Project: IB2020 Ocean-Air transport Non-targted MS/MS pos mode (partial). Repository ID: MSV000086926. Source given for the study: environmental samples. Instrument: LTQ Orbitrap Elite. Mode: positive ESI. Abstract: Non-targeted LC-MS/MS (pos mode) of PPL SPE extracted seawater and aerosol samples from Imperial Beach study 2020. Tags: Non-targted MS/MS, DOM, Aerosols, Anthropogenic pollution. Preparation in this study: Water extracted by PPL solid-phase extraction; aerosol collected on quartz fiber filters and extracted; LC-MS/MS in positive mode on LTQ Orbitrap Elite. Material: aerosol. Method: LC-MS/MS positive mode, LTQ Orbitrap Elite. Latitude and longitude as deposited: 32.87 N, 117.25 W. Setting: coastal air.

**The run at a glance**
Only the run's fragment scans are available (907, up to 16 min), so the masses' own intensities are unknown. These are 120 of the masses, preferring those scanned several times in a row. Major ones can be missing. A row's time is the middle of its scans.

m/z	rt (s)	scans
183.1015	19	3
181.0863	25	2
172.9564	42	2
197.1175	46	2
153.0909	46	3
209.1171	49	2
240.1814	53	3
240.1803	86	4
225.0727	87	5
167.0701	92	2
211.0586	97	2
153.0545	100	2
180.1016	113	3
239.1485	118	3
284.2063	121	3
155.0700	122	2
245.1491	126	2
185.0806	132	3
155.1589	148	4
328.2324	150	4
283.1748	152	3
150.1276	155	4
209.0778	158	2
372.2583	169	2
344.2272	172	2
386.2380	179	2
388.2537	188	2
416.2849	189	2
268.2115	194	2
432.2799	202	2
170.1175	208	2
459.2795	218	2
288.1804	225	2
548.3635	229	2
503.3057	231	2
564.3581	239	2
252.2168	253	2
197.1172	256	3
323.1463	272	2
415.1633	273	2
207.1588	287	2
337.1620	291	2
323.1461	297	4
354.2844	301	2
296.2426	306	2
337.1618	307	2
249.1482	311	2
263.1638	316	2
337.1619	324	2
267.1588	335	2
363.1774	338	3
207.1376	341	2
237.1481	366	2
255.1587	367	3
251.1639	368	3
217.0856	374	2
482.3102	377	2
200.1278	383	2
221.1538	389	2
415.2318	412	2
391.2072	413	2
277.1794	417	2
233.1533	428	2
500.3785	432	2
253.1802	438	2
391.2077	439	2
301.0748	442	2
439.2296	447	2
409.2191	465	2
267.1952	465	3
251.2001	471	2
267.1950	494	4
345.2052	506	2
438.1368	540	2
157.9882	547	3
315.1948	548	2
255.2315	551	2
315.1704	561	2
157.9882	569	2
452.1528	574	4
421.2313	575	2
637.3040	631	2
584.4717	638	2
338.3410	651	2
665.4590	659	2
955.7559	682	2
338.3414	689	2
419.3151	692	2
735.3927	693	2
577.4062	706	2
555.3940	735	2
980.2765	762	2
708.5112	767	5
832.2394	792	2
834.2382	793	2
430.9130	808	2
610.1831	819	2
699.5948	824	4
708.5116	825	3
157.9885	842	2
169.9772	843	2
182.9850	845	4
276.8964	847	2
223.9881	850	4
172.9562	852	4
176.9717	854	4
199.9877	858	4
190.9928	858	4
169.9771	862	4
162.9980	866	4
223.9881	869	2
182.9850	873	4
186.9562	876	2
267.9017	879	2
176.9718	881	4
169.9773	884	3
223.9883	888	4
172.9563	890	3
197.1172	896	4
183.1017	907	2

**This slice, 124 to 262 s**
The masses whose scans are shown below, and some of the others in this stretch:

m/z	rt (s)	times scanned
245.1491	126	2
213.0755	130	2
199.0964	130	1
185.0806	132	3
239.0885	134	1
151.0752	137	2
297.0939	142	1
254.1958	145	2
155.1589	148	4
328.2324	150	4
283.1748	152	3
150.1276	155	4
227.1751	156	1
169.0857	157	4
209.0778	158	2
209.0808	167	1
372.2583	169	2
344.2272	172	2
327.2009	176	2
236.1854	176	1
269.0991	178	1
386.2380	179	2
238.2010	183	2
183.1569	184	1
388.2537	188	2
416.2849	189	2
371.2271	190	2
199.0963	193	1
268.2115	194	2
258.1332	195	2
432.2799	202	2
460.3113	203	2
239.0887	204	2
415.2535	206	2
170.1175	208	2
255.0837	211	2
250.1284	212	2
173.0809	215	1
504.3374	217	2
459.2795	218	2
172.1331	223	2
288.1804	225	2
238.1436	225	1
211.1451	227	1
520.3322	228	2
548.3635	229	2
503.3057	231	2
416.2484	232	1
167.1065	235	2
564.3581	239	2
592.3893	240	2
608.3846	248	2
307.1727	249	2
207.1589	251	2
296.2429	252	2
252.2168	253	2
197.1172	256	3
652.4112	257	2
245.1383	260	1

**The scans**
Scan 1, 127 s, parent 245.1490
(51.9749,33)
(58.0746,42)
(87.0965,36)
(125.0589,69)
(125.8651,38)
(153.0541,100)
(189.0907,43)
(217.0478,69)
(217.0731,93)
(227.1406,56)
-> Ion formula probably C11H21N2O4+.

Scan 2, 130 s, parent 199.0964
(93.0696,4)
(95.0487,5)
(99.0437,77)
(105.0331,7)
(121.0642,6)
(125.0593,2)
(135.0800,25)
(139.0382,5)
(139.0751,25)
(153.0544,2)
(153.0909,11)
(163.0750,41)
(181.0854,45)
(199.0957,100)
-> Likely formula C10H14O4 ([M+H]+, ion C10H15O4+).
Possible structures for C10H14O4 [M+H]+ (probability):
0.20 1-(2-methyl-5-oxooxolan-2-yl)pentane-1,4-dione, CC(=O)CCC(=O)C1(C)CCC(=O)O1
0.80 none of these
Fragment ions:
93.0696 C7H9+ loss of C3H6O4
95.0487 C6H7O+ loss of C4H8O3
99.0437 C5H7O2+ loss of C5H8O2
105.0331 C7H5O+
121.0642 C8H9O+ loss of C2H6O3
135.0800 C9H11O+ loss of CH2O2 + H2O
139.0382 C7H7O3+ loss of C3H8O
139.0751 C8H11O2+ loss of C2H4O2
153.0909 C9H13O2+ loss of CH2O2
163.0750 C10H11O2+ loss of 2 H2O
181.0854 C10H13O3+ loss of H2O
199.0957 C10H15O4+ precursor

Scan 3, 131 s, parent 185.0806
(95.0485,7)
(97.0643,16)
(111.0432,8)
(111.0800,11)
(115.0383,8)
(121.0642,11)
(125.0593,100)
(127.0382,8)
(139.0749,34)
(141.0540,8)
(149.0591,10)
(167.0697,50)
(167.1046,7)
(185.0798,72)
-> Likely formula C9H12O4 ([M+H]+, ion C9H13O4+).
Fragment ions:
95.0485 C6H7O+ loss of C3H6O3
97.0643 C6H9O+ loss of C3H4O3
111.0432 C6H7O2+ loss of C3H6O2
111.0800 C7H11O+ loss of C2H2O3
115.0383 C5H7O3+ loss of C4H6O
121.0642 C8H9O+ loss of CH2O2 + H2O
125.0593 C7H9O2+ loss of C2H4O2
127.0382 C6H7O3+ loss of C3H6O
139.0749 C8H11O2+ loss of CH2O2
141.0540 C7H9O3+ loss of C2H4O
149.0591 C9H9O2+ loss of 2 H2O
167.0697 C9H11O3+ loss of H2O
185.0798 C9H13O4+ precursor

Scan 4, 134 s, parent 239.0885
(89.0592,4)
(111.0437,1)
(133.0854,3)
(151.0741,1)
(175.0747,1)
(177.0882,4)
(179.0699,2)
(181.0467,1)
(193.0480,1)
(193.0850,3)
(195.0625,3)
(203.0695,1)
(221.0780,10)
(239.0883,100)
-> Likely formula C10H16O5 ([M+Na]+, ion C10H16NaO5+).
Fragment ions:
89.0592 C4H9O2+ loss of C6H7NaO3
111.0437 C6H7O2+ loss of C4H9NaO3
133.0854 C6H13O3+ loss of C4H3NaO2
151.0741 C9H11O2+
177.0882 C9H14NaO2+ loss of CH2O3
179.0699 C10H11O3+
181.0467 C7H10NaO4+ loss of C3H6O
195.0625 C8H12NaO4+ loss of C2H4O
221.0780 C10H14NaO4+ loss of H2O
239.0883 C10H16NaO5+ precursor

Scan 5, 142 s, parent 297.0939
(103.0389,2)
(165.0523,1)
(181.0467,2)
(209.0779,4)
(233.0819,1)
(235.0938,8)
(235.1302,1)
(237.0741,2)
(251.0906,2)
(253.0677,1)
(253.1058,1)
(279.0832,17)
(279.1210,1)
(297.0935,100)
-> Likely formula C12H18O7 ([M+Na]+, ion C12H18NaO7+).
Fragment ions:
103.0389 C4H7O3+ loss of C8H11NaO4
165.0523 C7H10NaO3+ loss of C5H8O4
181.0467 C7H10NaO4+ loss of C5H8O3
209.0779 C9H14NaO4+ loss of C3H4O3
235.0938 C11H16NaO4+ loss of CH2O3
237.0741 C12H13O5+
253.0677 C10H14NaO6+ loss of C2H4O
279.0832 C12H16NaO6+ loss of H2O
297.0935 C12H18NaO7+ precursor

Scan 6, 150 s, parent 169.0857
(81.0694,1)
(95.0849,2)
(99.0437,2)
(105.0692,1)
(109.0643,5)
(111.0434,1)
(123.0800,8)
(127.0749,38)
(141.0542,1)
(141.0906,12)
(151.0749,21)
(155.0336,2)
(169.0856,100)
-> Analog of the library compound (O=C1CCc2ccc(O)cc2O1); mass difference +4.0313, +H4. (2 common, 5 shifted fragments) Likely C9H12O3, observed as [M+H]+. Treat the relationship as a lead only.
Fragment ions:
105.0692 C8H9+ loss of CH2O2 + H2O
123.0800 C8H11O+ loss of CH2O2
127.0749 C7H11O2+ loss of C2H2O
141.0906 C8H13O2+ loss of CO
151.0749 C9H11O2+ loss of H2O
169.0856 C9H13O3+ precursor

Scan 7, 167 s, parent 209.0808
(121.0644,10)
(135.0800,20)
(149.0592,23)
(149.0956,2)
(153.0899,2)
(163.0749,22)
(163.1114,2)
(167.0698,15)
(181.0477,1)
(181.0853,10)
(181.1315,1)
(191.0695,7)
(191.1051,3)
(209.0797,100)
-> Composition C11H13O4+; not identified further.
Fragment ions:
121.0644 C8H9O+ loss of C3H4O3
135.0800 C9H11O+ loss of C2H2O3
149.0592 C9H9O2+ loss of C2H4O2
153.0899 C9H13O2+ loss of C2O2
163.0749 C10H11O2+ loss of CH2O2
167.0698 C9H11O3+ loss of C2H2O
181.0853 C10H13O3+ loss of CO
191.0695 C11H11O3+ loss of H2O
209.0797 C11H13O4+ precursor

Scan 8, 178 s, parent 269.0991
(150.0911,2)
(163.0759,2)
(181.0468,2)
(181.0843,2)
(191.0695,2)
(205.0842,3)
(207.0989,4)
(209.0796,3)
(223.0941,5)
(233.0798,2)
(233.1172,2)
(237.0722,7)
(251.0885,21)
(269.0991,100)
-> Likely formula C11H18O6 ([M+Na]+, ion C11H18NaO6+).
Fragment ions:
181.0468 C7H10NaO4+ loss of C4H8O2
191.0695 C11H11O3+
207.0989 C10H16NaO3+ loss of CH2O3
209.0796 C11H13O4+
223.0941 C10H16NaO4+ loss of CH2O2
237.0722 C10H14NaO5+ loss of CH4O
251.0885 C11H16NaO5+ loss of H2O
269.0991 C11H18NaO6+ precursor

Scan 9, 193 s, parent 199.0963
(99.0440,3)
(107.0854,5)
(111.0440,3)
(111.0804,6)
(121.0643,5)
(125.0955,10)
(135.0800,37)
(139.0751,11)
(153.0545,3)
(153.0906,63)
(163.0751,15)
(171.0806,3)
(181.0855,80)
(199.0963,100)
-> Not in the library, but it fragments like Terrein (CC=CC1=CC(=O)C(O)C1O) offset by +44.0262 = +C2H4O. (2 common, 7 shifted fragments) Formula C10H14O4, [M+H]+. The link is tentative.
Fragment ions:
111.0440 C6H7O2+ loss of C4H8O2
125.0955 C8H13O+ loss of C2H2O3
135.0800 C9H11O+ loss of CH2O2 + H2O
139.0751 C8H11O2+ loss of C2H4O2
153.0906 C9H13O2+ loss of CH2O2
163.0751 C10H11O2+ loss of 2 H2O
181.0855 C10H13O3+ loss of H2O
199.0963 C10H15O4+ precursor

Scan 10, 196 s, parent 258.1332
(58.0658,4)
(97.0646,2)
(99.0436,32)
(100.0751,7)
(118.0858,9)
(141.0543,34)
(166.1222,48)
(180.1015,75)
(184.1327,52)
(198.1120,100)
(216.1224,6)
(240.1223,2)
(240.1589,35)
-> Likely formula C12H19NO5 ([M+H]+, ion C12H20NO5+).
Fragment ions:
58.0658 C3H8N+
99.0436 C5H7O2+ loss of C7H13NO3
100.0751 C5H10NO+ loss of C7H10O4
118.0858 C5H12NO2+ loss of C7H8O3
141.0543 C7H9O3+ loss of C5H11NO2
166.1222 C10H16NO+ loss of C2H4O4
180.1015 C10H14NO2+ loss of C2H6O3
184.1327 C10H18NO2+ loss of C2H2O3
198.1120 C10H16NO3+ loss of C2H4O2
216.1224 C10H18NO4+ loss of C2H2O

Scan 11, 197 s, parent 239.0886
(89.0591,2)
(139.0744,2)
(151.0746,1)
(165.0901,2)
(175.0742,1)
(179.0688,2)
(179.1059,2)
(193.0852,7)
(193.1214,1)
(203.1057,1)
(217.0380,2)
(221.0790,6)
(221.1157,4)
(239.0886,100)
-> Composition C10H16NaO5+; not identified further. Another ion of the same compound would help confirm this.

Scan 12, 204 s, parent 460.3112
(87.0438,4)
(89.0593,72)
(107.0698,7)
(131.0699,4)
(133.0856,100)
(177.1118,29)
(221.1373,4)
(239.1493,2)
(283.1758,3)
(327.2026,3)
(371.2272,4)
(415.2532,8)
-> Tentatively PEG-10EO, CCOCCOCCOCCOCCOCCOCCOCCOCCOCCO (C20H42O10, [M+NH4]+).
Possible structures for C20H42O10 [M+NH4]+ (probability):
0.54 PEG-10EO, CCOCCOCCOCCOCCOCCOCCOCCOCCOCCO
0.46 none of these
Fragment ions:
89.0593 C4H9O2+
107.0698 C4H11O3+
133.0856 C6H13O3+
177.1118 C8H17O4+
415.2532 C18H39O10+ loss of C2H7N

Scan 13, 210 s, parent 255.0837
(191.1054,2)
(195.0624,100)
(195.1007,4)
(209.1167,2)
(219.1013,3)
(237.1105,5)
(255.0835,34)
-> Likely formula C10H16O6 ([M+Na]+, ion C10H16NaO6+).
Possible structures for C10H16O6 [M+Na]+ (probability):
0.09 4-acetyloxyoctanedioic acid, CC(=O)OC(CCCC(=O)O)CCC(=O)O
0.04 3-(2-acetyloxypropan-2-yl)pentanedioic acid, CC(=O)OC(C)(C)C(CC(=O)O)CC(=O)O
0.87 none of these
Fragment ions:
195.0624 C8H12NaO4+ loss of C2H4O2
255.0835 C10H16NaO6+ precursor

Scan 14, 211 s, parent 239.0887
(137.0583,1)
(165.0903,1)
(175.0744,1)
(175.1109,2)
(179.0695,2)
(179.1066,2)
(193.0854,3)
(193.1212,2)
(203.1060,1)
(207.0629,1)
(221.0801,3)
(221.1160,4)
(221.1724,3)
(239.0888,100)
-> Composition C10H16NaO5+; not identified further. Another ion of the same compound would help confirm this.

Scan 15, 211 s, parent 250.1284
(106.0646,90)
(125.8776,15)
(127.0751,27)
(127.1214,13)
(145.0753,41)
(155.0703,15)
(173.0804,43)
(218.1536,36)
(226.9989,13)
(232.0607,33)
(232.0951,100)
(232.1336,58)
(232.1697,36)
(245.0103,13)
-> Comes out with scan 13, and together they fit one molecule, C10H16O6, as [M+Na]+ there and [M+NH4]+ here. Without that clue: Low-mass fragments fit 145.0753 C9H9N2+, 127.0751 C7H11O2+. Formula: undetermined. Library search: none.

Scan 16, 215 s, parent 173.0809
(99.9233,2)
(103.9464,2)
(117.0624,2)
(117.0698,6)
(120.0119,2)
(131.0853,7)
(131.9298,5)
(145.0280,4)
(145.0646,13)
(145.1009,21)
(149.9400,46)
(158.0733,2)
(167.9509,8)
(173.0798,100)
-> Formula: undetermined. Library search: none.

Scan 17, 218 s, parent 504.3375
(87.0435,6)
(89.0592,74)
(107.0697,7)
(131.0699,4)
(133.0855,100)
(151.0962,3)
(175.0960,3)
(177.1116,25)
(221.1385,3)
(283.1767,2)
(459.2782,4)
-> Tentatively CCOCCOCCOCCOCCOCCOCCOCCOCCOCCOCCO (C22H46O11, [M+NH4]+).
Possible structures for C22H46O11 [M+NH4]+ (probability):
0.64 CCOCCOCCOCCOCCOCCOCCOCCOCCOCCOCCO
0.03 OCCOCCOCCOCCOCCCCOCCOCCOCCOCCOCCO
0.33 none of these
Fragment ions:
87.0435 C4H7O2+
89.0592 C4H9O2+
107.0697 C4H11O3+
133.0855 C6H13O3+
177.1116 C8H17O4+

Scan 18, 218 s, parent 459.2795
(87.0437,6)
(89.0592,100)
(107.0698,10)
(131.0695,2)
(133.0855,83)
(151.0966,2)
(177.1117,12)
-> Likely decaethylene glycol, OCCOCCOCCOCCOCCOCCOCCOCCOCCOCCO (C20H42O11, [M+H]+).
Possible structures for C20H42O11 [M+H]+ (probability):
0.70 decaethylene glycol, OCCOCCOCCOCCOCCOCCOCCOCCOCCOCCO
0.30 none of these
Fragment ions:
87.0437 C4H7O2+
89.0592 C4H9O2+
107.0698 C4H11O3+
133.0855 C6H13O3+
177.1117 C8H17O4+

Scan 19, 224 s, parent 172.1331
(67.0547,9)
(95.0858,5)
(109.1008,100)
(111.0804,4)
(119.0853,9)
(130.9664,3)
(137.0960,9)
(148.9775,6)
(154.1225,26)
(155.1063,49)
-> Composition C9H18NO2+; not identified further. Likely class: Lactones.
Fragment ions:
67.0547 C5H7+ loss of C4H11NO2
95.0858 C7H11+ loss of C2H7NO2
109.1008 C8H13+ loss of CH5NO2
119.0853 C9H11+ loss of 2 H2O + NH3
137.0960 C9H13O+ loss of H2O + NH3
154.1225 C9H16NO+ loss of H2O
155.1063 C9H15O2+ loss of NH3

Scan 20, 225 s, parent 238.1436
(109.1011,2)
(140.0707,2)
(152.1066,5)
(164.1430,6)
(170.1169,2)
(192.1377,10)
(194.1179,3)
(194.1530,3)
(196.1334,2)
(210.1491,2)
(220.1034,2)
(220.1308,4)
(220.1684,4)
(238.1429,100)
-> Composition C13H20NO3+; not identified further.
Fragment ions:
109.1011 C8H13+ loss of C5H7NO3
140.0707 C7H10NO2+ loss of C6H10O
152.1066 C9H14NO+ loss of C4H6O2
164.1430 C11H18N+ loss of C2H2O3
170.1169 C9H16NO2+ loss of C4H4O
192.1377 C12H18NO+ loss of CH2O2
194.1179 C11H16NO2+ loss of C2H4O
194.1530 C12H20NO+ loss of CO2
196.1334 C11H18NO2+ loss of C2H2O
210.1491 C12H20NO2+ loss of CO
238.1429 C13H20NO3+ precursor

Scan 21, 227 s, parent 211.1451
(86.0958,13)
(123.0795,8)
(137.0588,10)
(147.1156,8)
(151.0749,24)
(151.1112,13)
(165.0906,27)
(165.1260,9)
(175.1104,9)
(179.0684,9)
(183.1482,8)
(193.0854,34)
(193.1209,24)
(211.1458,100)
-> Low-mass fragments fit 151.1112 C10H15O+, 86.0958 C5H12N+. Often a marker: 86.0958 (leucine or isoleucine immonium); isomers are possible. Formula: undetermined. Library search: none.

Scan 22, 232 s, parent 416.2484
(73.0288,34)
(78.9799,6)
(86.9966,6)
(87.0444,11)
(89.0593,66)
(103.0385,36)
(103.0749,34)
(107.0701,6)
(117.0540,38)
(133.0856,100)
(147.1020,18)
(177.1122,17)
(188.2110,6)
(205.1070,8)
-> Likely formula C17H34O10 ([M+NH4]+, ion C17H38NO10+).
Possible structures for C17H34O10 [M+NH4]+ (probability):
0.21 COC(=O)COCCOCCOCCOCCOCCOCCOCCO
0.10 O=COCCOCCOCCOCCOCCOCCOCCOCCO (in silico)
0.05 O=C(O)CCOCCOCCOCCOCCOCCOCCOCCO
0.64 none of these
Fragment ions:
73.0288 C3H5O2+
87.0444 C4H7O2+
89.0593 C4H9O2+
103.0385 C4H7O3+
103.0749 C5H11O2+
107.0701 C4H11O3+
117.0540 C5H9O3+
133.0856 C6H13O3+
147.1020 C7H15O3+
177.1122 C8H17O4+
205.1070 C9H17O5+

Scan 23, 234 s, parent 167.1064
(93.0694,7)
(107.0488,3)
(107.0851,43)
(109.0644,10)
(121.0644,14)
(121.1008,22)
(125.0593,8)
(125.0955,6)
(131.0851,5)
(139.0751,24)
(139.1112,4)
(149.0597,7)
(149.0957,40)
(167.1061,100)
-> Composition C10H15O2+; not identified further.
Fragment ions:
93.0694 C7H9+ loss of C3H6O2
107.0488 C7H7O+ loss of C3H8O
107.0851 C8H11+ loss of C2H4O2
109.0644 C7H9O+ loss of C3H6O
121.0644 C8H9O+ loss of C2H6O
121.1008 C9H13+ loss of CH2O2
125.0593 C7H9O2+ loss of C3H6
125.0955 C8H13O+ loss of C2H2O
131.0851 C10H11+ loss of 2 H2O
139.0751 C8H11O2+ loss of C2H4
139.1112 C9H15O+ loss of CO
149.0957 C10H13O+ loss of H2O
167.1061 C10H15O2+ precursor

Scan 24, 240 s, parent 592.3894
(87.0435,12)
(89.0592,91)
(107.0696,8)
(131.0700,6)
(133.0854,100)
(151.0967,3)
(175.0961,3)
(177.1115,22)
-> Likely formula C26H54O13 ([M+NH4]+, ion C26H58NO13+).
Possible structures for C26H54O13 [M+NH4]+ (probability):
0.43 CCOCCOCCOCCOCCOCCOCCOCCOCCOCCOCCOCCOCCO
0.05 OCCOCCOCCOCCOCCOCCCCOCCOCCOCCOCCOCCOCCO
0.52 none of these
Fragment ions:
87.0435 C4H7O2+
89.0592 C4H9O2+
107.0696 C4H11O3+
131.0700 C6H11O3+
133.0854 C6H13O3+
177.1115 C8H17O4+

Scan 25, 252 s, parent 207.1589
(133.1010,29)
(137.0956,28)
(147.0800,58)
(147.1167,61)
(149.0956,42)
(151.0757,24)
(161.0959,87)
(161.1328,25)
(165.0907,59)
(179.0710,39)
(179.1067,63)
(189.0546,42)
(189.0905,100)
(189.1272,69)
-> Composition C10H23O4+; not identified further. A better scan would help confirm this.

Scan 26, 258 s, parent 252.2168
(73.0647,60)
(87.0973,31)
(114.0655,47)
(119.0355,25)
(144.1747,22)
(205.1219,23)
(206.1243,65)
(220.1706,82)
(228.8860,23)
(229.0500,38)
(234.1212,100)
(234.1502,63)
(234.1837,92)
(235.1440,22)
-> Ion formula probably C12H30NO4+. A better scan would help confirm this.

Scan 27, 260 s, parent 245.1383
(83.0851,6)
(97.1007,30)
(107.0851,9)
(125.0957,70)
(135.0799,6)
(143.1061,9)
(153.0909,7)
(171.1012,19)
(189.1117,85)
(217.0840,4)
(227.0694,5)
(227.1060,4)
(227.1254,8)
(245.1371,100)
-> Composition C12H21O5+; not identified further.
Fragment ions:
83.0851 C6H11+ loss of C6H10O5
97.1007 C7H13+ loss of C5H8O5
107.0851 C8H11+ loss of C4H10O5
125.0957 C8H13O+ loss of C4H8O4
135.0799 C9H11O+
143.1061 C8H15O2+ loss of C4H6O3
153.0909 C9H13O2+ loss of C3H8O3
171.1012 C9H15O3+ loss of C3H6O2
189.1117 C9H17O4+ loss of C3H4O
245.1371 C12H21O5+ precursor

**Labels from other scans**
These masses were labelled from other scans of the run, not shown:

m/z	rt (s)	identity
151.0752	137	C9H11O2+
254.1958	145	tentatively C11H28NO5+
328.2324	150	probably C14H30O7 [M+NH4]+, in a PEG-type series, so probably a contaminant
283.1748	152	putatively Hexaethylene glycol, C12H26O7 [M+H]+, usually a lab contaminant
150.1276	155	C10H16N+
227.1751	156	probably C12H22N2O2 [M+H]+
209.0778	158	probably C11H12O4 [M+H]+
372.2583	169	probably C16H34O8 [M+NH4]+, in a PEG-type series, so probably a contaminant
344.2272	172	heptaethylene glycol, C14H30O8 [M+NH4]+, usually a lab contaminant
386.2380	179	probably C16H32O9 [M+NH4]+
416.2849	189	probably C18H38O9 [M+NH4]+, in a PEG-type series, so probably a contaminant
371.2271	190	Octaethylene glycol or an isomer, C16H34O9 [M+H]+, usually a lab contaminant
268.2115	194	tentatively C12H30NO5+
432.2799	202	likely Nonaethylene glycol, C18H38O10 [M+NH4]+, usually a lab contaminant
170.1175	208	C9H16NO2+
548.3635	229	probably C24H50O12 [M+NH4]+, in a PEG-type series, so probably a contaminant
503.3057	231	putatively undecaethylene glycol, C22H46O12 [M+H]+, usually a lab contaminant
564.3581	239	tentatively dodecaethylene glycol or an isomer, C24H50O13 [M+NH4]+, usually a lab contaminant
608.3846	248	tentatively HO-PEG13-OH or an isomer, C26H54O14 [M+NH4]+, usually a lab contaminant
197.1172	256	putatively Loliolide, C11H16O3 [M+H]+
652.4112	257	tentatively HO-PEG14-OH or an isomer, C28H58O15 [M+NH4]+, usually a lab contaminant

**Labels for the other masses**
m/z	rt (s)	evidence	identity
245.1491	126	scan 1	tentatively C11H21N2O4+
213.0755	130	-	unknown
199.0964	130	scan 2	probably C10H14O4 [M+H]+
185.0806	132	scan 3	probably C9H12O4 [M+H]+
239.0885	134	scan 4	probably C10H16O5 [M+Na]+
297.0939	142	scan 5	probably C12H18O7 [M+Na]+
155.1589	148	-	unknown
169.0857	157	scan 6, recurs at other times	probably C9H12O3 [M+H]+ (perhaps background, or a peak's tail)
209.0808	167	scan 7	C11H13O4+
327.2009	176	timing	probably [M+H]+ of the molecule that gives 344.2272 (heptaethylene glycol), usually a lab contaminant
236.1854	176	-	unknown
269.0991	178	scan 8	probably C11H18O6 [M+Na]+
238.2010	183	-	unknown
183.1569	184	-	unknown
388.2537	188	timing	probably [M+NH4]+ of the molecule that gives 371.2271 (Octaethylene glycol or an isomer), usually a lab contaminant
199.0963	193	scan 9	probably C10H14O4 [M+H]+
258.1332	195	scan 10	probably C12H19NO5 [M+H]+
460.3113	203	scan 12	tentatively PEG-10EO, C20H42O10 [M+NH4]+, usually a lab contaminant
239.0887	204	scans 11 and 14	probably C10H16NaO5+
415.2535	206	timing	probably [M+H]+ of the molecule that gives 432.2799 (likely Nonaethylene glycol), usually a lab contaminant
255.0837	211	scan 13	probably C10H16O6 [M+Na]+
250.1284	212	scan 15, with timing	probably [M+NH4]+ of the molecule that gives 255.0837 (C10H16O6)
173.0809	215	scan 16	unknown
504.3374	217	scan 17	tentatively CCOCCOCCOCCOCCOCCOCCOCCOCCOCCOCCO, C22H46O11 [M+NH4]+, usually a lab contaminant
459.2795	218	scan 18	likely decaethylene glycol, C20H42O11 [M+H]+, usually a lab contaminant
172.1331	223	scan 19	C9H18NO2+
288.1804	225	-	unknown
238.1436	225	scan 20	C13H20NO3+
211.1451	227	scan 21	unknown
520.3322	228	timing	probably [M+NH4]+ of the molecule that gives 503.3057 (putatively undecaethylene glycol), usually a lab contaminant
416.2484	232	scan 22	probably C17H34O10 [M+NH4]+
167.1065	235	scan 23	C10H15O2+
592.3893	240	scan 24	probably C26H54O13 [M+NH4]+, in a PEG-type series, so probably a contaminant
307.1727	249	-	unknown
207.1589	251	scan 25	probably C10H23O4+
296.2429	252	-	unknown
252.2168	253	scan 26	tentatively C12H30NO4+
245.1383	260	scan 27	C12H21O5+

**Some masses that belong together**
- At 172 s, 2 masses probably come from one molecule, heptaethylene glycol (C14H30O8), usually a lab contaminant: 344.2272 [M+NH4]+ and 327.2009 [M+H]+.
- At 190 s, 2 masses probably come from one molecule, Octaethylene glycol or an isomer (C16H34O9), usually a lab contaminant: 371.2271 [M+H]+ and 388.2537 [M+NH4]+.
- At 202 s, 2 masses probably come from one molecule, likely Nonaethylene glycol (C18H38O10), usually a lab contaminant: 432.2799 [M+NH4]+ and 415.2535 [M+H]+.
- At 211 s, 2 masses probably come from one molecule, C10H16O6: 255.0837 [M+Na]+ and 250.1284 [M+NH4]+.
- At 231 s, 2 masses probably come from one molecule, putatively undecaethylene glycol (C22H46O12), usually a lab contaminant: 503.3057 [M+H]+ and 520.3322 [M+NH4]+.